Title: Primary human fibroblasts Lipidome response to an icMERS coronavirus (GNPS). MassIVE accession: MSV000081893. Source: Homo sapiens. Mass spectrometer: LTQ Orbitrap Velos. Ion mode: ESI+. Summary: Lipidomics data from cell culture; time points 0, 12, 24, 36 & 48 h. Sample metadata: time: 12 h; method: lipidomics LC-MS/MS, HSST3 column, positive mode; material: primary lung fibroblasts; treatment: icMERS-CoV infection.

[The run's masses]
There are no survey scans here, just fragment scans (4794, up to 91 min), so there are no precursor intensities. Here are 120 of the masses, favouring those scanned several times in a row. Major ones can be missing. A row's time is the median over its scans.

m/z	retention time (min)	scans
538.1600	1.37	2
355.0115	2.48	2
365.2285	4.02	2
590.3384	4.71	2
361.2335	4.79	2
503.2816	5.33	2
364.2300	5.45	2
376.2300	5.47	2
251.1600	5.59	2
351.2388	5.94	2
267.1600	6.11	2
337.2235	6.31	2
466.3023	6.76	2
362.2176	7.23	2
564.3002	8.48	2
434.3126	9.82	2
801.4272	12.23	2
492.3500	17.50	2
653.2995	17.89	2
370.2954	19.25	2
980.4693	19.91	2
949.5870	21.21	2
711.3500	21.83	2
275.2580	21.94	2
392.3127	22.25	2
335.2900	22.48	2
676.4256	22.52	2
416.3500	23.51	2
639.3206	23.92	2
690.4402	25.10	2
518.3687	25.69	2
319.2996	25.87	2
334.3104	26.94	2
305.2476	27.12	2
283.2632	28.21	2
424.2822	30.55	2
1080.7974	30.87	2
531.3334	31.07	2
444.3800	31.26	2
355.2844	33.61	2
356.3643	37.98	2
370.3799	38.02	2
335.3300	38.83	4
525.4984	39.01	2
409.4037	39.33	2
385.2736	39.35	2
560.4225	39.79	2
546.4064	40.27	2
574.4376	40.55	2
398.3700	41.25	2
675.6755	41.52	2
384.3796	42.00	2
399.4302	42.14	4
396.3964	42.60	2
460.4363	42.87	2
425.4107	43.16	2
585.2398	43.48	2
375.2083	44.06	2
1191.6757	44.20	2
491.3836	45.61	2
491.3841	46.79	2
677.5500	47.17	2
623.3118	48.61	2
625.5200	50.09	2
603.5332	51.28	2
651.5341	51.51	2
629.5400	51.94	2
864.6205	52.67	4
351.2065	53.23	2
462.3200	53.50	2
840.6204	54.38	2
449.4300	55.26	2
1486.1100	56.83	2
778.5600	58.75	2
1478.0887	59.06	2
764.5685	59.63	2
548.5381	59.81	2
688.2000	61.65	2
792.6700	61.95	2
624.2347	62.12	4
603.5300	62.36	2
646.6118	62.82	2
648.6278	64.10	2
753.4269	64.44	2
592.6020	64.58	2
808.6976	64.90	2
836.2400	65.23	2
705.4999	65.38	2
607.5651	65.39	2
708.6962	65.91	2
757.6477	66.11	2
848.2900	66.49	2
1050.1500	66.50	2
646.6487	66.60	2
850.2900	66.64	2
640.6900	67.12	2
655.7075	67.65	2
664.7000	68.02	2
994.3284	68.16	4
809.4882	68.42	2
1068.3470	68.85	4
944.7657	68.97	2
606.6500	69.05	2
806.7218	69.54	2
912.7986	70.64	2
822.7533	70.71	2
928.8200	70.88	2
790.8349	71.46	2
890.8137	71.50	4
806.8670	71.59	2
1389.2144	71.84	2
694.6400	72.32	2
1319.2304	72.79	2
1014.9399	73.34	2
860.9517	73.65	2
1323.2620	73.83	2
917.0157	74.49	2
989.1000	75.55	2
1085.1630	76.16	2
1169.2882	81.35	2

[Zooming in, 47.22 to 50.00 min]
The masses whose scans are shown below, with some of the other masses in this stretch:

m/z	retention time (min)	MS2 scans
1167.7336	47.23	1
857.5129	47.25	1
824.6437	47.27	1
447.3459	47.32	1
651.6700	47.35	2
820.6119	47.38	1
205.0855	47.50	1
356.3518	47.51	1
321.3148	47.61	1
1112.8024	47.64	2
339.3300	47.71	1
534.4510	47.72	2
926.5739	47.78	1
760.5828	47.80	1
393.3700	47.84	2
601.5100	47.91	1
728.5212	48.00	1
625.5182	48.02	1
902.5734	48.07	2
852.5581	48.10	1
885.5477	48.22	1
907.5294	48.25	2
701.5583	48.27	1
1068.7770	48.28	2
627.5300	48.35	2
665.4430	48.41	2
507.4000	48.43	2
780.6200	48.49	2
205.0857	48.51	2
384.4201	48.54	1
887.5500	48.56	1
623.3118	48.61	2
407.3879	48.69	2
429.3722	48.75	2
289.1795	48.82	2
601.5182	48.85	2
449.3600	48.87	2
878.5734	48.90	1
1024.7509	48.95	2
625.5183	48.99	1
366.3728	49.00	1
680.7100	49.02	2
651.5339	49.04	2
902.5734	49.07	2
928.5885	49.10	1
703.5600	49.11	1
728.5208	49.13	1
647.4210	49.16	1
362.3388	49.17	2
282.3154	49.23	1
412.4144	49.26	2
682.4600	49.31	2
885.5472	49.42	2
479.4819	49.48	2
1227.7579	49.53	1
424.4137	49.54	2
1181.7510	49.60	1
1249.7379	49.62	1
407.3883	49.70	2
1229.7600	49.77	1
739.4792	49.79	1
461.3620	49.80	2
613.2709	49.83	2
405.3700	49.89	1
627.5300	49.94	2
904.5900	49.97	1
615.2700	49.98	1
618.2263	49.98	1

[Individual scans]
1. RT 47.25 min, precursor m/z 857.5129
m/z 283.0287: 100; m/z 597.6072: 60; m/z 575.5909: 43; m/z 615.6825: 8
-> Ion formula probably C43H79NaO13P+. This scan alone may not settle the call.

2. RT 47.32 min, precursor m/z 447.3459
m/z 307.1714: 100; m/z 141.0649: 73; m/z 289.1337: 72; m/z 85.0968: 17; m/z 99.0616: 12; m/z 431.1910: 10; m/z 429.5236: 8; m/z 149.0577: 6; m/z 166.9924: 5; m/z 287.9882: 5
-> Ion formula probably C28H47O4+. This scan alone may not settle the call. Some main peaks are unassigned, so the spectrum may be mixed.

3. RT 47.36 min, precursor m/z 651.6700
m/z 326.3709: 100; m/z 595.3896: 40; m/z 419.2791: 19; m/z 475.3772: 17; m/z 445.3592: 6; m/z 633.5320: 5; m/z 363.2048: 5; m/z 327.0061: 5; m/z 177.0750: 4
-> Ion formula probably C42H87N2O2+. This scan alone may not settle the call. Some main peaks are unassigned, so the spectrum may be mixed.

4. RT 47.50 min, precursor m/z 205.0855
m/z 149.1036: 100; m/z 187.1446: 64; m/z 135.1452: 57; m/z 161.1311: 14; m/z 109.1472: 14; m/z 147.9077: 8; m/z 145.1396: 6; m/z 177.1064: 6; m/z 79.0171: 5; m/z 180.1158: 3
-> Ion formula probably C12H13O3+. This scan alone may not settle the call. Some main peaks are unassigned, so the spectrum may be mixed.

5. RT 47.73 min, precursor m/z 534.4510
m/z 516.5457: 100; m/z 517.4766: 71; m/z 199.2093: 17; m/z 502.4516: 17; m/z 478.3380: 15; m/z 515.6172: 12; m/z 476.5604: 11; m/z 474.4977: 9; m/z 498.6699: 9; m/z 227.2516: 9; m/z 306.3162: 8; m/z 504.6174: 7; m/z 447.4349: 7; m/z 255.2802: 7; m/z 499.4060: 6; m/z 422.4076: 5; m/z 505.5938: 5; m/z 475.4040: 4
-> Ion formula probably C33H60NO4+. This scan alone may not settle the call.

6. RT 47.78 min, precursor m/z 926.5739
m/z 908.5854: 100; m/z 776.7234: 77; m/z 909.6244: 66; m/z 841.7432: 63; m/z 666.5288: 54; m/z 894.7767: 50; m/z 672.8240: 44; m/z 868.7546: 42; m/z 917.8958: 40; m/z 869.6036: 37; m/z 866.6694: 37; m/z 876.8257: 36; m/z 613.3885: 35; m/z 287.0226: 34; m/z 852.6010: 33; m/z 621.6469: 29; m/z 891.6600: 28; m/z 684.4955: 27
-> Ion formula probably C49H85NO13P+. Some main peaks are unassigned, so the spectrum may be mixed.

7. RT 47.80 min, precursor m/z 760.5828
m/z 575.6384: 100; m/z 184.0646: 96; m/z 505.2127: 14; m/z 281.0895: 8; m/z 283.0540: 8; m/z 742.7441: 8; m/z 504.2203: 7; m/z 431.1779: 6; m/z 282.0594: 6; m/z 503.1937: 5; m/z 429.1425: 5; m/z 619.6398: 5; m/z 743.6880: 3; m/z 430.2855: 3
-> Tentatively the lipid PC 34:1 (C42H82NO8P, [M+H]+). Estimated probability 0.58.

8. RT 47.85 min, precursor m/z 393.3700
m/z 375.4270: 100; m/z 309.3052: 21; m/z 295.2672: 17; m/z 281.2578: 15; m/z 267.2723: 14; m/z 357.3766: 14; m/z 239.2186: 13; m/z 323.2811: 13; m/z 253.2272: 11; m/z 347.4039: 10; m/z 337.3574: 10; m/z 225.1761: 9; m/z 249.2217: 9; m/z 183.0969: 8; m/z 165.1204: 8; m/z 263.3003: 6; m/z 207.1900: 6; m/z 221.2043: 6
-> Ion formula probably C26H49O2+. This scan alone may not settle the call. Some main peaks are unassigned, so the spectrum may be mixed.

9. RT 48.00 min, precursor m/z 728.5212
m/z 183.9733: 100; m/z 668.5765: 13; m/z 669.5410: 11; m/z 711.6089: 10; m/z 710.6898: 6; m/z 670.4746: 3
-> Ion formula probably C40H75NO8P+. This scan alone may not settle the call. Some main peaks are unassigned, so the spectrum may be mixed.

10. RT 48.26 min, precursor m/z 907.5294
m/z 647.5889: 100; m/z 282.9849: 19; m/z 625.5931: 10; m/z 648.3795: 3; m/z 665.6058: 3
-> Ion formula C47H81NaO13P+; adduct and structure open. This scan alone may not settle the call.

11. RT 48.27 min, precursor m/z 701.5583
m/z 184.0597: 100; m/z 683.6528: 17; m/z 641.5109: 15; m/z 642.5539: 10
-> Ion formula probably C39H78N2O6P+. This scan alone may not settle the call.

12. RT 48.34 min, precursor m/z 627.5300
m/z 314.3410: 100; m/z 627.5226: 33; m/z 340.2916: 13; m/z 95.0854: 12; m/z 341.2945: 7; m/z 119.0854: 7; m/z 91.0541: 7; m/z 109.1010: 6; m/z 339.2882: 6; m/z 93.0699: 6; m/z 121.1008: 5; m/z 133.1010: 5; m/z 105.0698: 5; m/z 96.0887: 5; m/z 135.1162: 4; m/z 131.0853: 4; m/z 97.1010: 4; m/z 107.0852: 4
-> Small ions: 121.1008 C9H13+, 119.0854 C9H11+, 109.1010 C8H13+, 95.0854 C7H11+, 93.0699 C7H9+, 91.0541 C7H7+. Ranked ion formulas (unconfirmed): C36H71N2O6+, score 0.19. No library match.

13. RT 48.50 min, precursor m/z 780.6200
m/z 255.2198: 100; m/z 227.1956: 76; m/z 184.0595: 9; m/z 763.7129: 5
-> Ion formula C42H86NO11+; adduct and structure open. Estimated probability 0.95. Likely class: Glycerolipids. This scan alone may not settle the call.
Assigned peaks:
  184.0595 = C8H10NO4+

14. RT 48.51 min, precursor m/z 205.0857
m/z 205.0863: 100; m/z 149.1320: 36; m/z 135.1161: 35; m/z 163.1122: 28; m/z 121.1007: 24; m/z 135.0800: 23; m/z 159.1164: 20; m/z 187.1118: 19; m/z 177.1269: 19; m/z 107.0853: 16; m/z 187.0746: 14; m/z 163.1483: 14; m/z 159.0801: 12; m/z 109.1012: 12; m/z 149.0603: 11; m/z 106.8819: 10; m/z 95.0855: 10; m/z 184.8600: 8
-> Ion formula C12H13O3+; adduct and structure open. This scan alone may not settle the call.

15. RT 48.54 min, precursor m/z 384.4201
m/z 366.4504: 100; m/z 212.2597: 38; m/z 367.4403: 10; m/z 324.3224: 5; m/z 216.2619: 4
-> Ion formula probably C25H54NO+. This scan alone may not settle the call. Some main peaks are unassigned, so the spectrum may be mixed.

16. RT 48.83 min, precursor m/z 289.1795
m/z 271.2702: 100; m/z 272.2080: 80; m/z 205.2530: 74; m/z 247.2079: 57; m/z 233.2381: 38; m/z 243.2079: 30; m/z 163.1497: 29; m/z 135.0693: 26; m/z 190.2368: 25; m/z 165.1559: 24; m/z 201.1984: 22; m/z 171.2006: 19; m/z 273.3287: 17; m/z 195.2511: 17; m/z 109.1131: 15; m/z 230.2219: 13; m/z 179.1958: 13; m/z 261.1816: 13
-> Ion formula probably C18H25O3+. This scan alone may not settle the call.

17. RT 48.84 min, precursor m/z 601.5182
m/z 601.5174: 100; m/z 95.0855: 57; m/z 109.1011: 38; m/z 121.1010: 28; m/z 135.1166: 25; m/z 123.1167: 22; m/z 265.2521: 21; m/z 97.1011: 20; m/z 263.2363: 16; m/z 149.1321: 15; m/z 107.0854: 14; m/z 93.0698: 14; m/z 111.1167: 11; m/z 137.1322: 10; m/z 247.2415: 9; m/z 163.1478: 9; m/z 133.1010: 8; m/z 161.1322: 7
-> Ion C39H69O4+, likely [M+H-H2O]+ of C39H70O5; structure open. Estimated probability 0.84.
Assigned peaks:
  93.0698 = C7H9+
  95.0855 = C7H11+
  97.1011 = C7H13+
  107.0854 = C8H11+
  109.1011 = C8H13+
  111.1167 = C8H15+
  121.1010 = C9H13+
  123.1167 = C9H15+
  133.1010 = C10H13+
  135.1166 = C10H15+
  137.1322 = C10H17+
  149.1321 = C11H17+
  161.1322 = C12H17+
  163.1478 = C12H19+
  247.2415 = C18H31+
  263.2363 = C18H31O+
  265.2521 = C18H33O+
  601.5174 = C39H69O4+ (precursor)

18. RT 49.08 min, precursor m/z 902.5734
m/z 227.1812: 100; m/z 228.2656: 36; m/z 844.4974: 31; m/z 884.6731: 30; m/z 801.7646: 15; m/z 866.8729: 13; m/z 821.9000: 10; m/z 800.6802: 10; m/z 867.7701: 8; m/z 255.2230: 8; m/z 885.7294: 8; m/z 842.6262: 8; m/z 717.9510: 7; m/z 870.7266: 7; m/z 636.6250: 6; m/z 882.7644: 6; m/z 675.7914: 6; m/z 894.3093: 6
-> Ion formula probably C47H85NO13P+.

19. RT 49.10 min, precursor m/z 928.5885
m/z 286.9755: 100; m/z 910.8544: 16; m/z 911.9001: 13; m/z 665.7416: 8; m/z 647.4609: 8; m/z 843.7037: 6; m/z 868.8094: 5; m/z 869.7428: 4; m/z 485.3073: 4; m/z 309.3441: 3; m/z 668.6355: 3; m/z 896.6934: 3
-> Ion formula probably C49H87NO13P+.

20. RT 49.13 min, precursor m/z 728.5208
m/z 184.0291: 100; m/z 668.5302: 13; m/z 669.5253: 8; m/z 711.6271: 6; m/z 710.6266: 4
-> Likely the lipid PC 30:0 (C38H76NO8P, [M+Na]+). Another ion of the same compound would help confirm this. Estimated probability 0.81.

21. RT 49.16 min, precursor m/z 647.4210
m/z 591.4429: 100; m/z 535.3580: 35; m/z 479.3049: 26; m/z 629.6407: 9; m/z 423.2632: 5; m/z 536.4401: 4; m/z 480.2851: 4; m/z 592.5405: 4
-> Ranked ion formulas (unconfirmed): C41H60O4P+, score 0.10. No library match.

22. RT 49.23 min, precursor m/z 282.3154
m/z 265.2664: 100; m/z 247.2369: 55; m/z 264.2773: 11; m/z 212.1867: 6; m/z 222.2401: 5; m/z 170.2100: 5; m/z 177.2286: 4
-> Ion formula probably C19H40N+. This scan alone may not settle the call.

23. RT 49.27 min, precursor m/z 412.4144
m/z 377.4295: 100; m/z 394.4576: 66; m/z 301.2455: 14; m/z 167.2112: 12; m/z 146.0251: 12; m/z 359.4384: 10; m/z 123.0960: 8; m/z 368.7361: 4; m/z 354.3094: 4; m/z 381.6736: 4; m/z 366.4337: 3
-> Ion formula probably C26H54NO2+. Some main peaks are unassigned, so the spectrum may be mixed.

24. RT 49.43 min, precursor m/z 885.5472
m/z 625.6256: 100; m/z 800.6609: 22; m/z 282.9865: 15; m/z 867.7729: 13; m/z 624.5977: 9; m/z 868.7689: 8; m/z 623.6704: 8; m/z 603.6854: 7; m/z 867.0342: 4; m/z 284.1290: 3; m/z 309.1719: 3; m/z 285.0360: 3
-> Tentatively the lipid PI 38:5 (C47H81O13P, [M+H]+). Another ion of the same compound would help confirm this. Estimated probability 0.64.

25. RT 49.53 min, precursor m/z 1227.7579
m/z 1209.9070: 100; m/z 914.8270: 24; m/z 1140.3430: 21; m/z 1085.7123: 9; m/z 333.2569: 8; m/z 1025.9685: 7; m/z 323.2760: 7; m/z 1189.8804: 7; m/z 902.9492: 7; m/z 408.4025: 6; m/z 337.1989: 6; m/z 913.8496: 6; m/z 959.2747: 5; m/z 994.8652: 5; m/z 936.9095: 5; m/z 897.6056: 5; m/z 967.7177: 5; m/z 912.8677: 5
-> Ion formula probably C60H111N2O23+. Another ion of the same compound would help confirm this. Some main peaks are unassigned, so the spectrum may be mixed.

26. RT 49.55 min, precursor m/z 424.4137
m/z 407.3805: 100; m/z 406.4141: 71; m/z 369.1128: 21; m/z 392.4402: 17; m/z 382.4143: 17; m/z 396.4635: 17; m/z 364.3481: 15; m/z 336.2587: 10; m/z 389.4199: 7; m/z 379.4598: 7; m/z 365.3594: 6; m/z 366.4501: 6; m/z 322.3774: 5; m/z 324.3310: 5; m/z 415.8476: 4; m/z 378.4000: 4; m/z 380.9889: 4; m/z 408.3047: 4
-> Ion formula C27H54NO2+; adduct and structure open. This scan alone may not settle the call. Some main peaks are unassigned, so the spectrum may be mixed.

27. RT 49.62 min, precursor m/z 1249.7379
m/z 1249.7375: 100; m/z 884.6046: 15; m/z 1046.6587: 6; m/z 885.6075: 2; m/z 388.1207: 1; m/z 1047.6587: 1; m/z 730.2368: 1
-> Tentatively CCCCCCCCCCCCCC=CC(O)C(COC1OC(CO)C(OC2OC(CO)C(OC3OC(CO)C(O)C(O)C3NC(C)=O)C(OC3OC(CO)C(O)C(O)C3O)C2O)C(O)C1O)NC(=O)CCCCCCCCCCCCCCC or a related isomer (C60H110N2O23, [M+Na]+). Estimated probability 0.52. Likely class: Sphingolipids.
Assigned peaks:
  1046.6587 = C52H97NNaO18+
  1249.7375 = C60H110N2NaO23+ (precursor)

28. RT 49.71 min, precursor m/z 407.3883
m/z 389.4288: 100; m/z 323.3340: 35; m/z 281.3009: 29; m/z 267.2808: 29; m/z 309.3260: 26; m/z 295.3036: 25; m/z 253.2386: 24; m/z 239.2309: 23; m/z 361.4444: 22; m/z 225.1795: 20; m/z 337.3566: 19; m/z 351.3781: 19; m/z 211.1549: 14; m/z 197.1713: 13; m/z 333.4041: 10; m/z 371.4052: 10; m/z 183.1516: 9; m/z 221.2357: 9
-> Ion formula C27H51O2+; adduct and structure open. This scan alone may not settle the call. Some main peaks are unassigned, so the spectrum may be mixed.

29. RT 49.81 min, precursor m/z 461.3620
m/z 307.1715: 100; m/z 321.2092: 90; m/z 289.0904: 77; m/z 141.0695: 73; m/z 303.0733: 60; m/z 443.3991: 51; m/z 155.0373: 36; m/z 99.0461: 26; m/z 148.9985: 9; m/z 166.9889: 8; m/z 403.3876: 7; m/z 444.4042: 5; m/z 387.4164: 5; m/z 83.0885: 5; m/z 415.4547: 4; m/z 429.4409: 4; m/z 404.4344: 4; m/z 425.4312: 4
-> Ion formula C29H49O4+; adduct and structure open. This scan alone may not settle the call. Some main peaks are unassigned, so the spectrum may be mixed.

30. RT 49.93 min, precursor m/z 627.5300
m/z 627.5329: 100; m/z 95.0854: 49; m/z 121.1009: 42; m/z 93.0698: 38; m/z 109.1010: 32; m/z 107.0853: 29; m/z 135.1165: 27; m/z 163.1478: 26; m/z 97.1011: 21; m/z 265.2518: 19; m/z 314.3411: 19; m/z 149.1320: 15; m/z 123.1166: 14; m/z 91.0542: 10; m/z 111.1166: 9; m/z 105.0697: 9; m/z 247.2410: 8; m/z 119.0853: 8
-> Ion formula probably C41H71O4+.
Assigned peaks:
  91.0542 = C7H7+
  93.0698 = C7H9+
  95.0854 = C7H11+
  97.1011 = C7H13+
  105.0697 = C8H9+
  107.0853 = C8H11+
  109.1010 = C8H13+
  111.1166 = C8H15+
  119.0853 = C9H11+
  121.1009 = C9H13+
  123.1166 = C9H15+
  135.1165 = C10H15+
  149.1320 = C11H17+
  163.1478 = C12H19+
  247.2410 = C18H31+
  265.2518 = C18H33O+
  627.5329 = C41H71O4+ (precursor)

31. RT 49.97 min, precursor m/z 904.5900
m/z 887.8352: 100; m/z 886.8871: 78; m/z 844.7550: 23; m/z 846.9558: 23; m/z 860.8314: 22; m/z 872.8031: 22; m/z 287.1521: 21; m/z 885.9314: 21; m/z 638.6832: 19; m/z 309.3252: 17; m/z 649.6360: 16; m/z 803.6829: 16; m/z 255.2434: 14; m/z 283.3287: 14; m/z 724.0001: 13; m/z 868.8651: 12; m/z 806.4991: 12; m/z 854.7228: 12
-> Ion formula probably C47H87NO13P+. Some main peaks are unassigned, so the spectrum may be mixed.

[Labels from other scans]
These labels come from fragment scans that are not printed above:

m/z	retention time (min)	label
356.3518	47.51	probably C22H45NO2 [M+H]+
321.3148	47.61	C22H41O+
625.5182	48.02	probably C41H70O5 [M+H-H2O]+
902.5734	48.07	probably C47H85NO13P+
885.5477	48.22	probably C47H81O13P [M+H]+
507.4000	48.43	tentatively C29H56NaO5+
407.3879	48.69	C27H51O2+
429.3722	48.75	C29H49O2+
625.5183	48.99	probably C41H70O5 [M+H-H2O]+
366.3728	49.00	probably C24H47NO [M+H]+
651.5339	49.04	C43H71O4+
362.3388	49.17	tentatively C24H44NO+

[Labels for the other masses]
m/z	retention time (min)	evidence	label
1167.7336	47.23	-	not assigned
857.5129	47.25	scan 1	tentatively C43H79NaO13P+
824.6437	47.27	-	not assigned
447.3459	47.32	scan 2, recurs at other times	tentatively C28H47O4+ (the spectrum may be mixed) (perhaps background, or a peak's tail)
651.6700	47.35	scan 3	tentatively C42H87N2O2+ (the spectrum may be mixed)
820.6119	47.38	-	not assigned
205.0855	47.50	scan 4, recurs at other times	tentatively C12H13O3+ (the spectrum may be mixed) (perhaps background, or a peak's tail)
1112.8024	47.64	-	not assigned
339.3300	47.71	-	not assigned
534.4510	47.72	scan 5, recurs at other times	tentatively C33H60NO4+ (perhaps background, or a peak's tail)
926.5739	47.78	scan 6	tentatively C49H85NO13P+ (the spectrum may be mixed)
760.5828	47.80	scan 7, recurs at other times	tentatively PC 34:1, C42H82NO8P [M+H]+ (perhaps background, or a peak's tail)
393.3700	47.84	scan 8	tentatively C26H49O2+ (the spectrum may be mixed)
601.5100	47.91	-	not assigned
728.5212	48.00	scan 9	tentatively C40H75NO8P+ (the spectrum may be mixed)
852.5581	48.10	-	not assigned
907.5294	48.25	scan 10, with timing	probably [M+Na]+ of the molecule that gives 885.5477 (C47H81O13P)
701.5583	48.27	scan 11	tentatively C39H78N2O6P+
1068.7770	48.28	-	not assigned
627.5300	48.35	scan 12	not assigned
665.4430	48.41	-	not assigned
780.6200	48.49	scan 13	probably C42H86NO11+
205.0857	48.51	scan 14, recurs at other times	probably C12H13O3+ (perhaps background, or a peak's tail)
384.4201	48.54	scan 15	tentatively C25H54NO+ (the spectrum may be mixed)
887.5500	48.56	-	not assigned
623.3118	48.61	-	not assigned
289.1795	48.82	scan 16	tentatively C18H25O3+
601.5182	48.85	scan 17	probably C39H70O5 [M+H-H2O]+
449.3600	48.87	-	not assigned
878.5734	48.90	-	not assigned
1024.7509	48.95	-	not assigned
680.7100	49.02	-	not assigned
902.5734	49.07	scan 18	tentatively C47H85NO13P+
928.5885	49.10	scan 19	tentatively C49H87NO13P+
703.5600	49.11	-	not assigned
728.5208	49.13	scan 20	likely PC 30:0, C38H76NO8P [M+Na]+
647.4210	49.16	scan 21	not assigned
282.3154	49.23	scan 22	tentatively C19H40N+
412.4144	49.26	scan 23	tentatively C26H54NO2+ (the spectrum may be mixed)
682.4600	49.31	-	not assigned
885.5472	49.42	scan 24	tentatively PI 38:5, C47H81O13P [M+H]+
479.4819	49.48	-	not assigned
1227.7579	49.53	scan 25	tentatively C60H111N2O23+ (the spectrum may be mixed)
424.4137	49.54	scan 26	probably C27H54NO2+ (the spectrum may be mixed)
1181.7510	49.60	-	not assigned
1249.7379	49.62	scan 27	tentatively CCCCCCCCCCCCCC=CC(O)C(COC1OC(CO)C(OC2OC(CO)C(OC3OC(CO)C(O)C(O)C3NC(C)=O)C(OC3OC(CO)C(O)C(O)C3O)C2O)C(O)C1O)NC(=O)CCCCCCCCCCCCCCC or an isomer, C60H110N2O23 [M+Na]+
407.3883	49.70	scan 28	probably C27H51O2+ (the spectrum may be mixed)
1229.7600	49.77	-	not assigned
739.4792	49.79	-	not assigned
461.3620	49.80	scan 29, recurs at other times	probably C29H49O4+ (the spectrum may be mixed) (perhaps background, or a peak's tail)
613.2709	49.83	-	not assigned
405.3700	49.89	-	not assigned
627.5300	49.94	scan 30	tentatively C41H71O4+
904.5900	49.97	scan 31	tentatively C47H87NO13P+ (the spectrum may be mixed)
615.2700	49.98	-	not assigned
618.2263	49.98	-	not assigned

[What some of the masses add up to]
- At 48.22 min, 2 masses probably come from one molecule, C47H81O13P: 885.5477 [M+H]+ and 907.5294 [M+Na]+.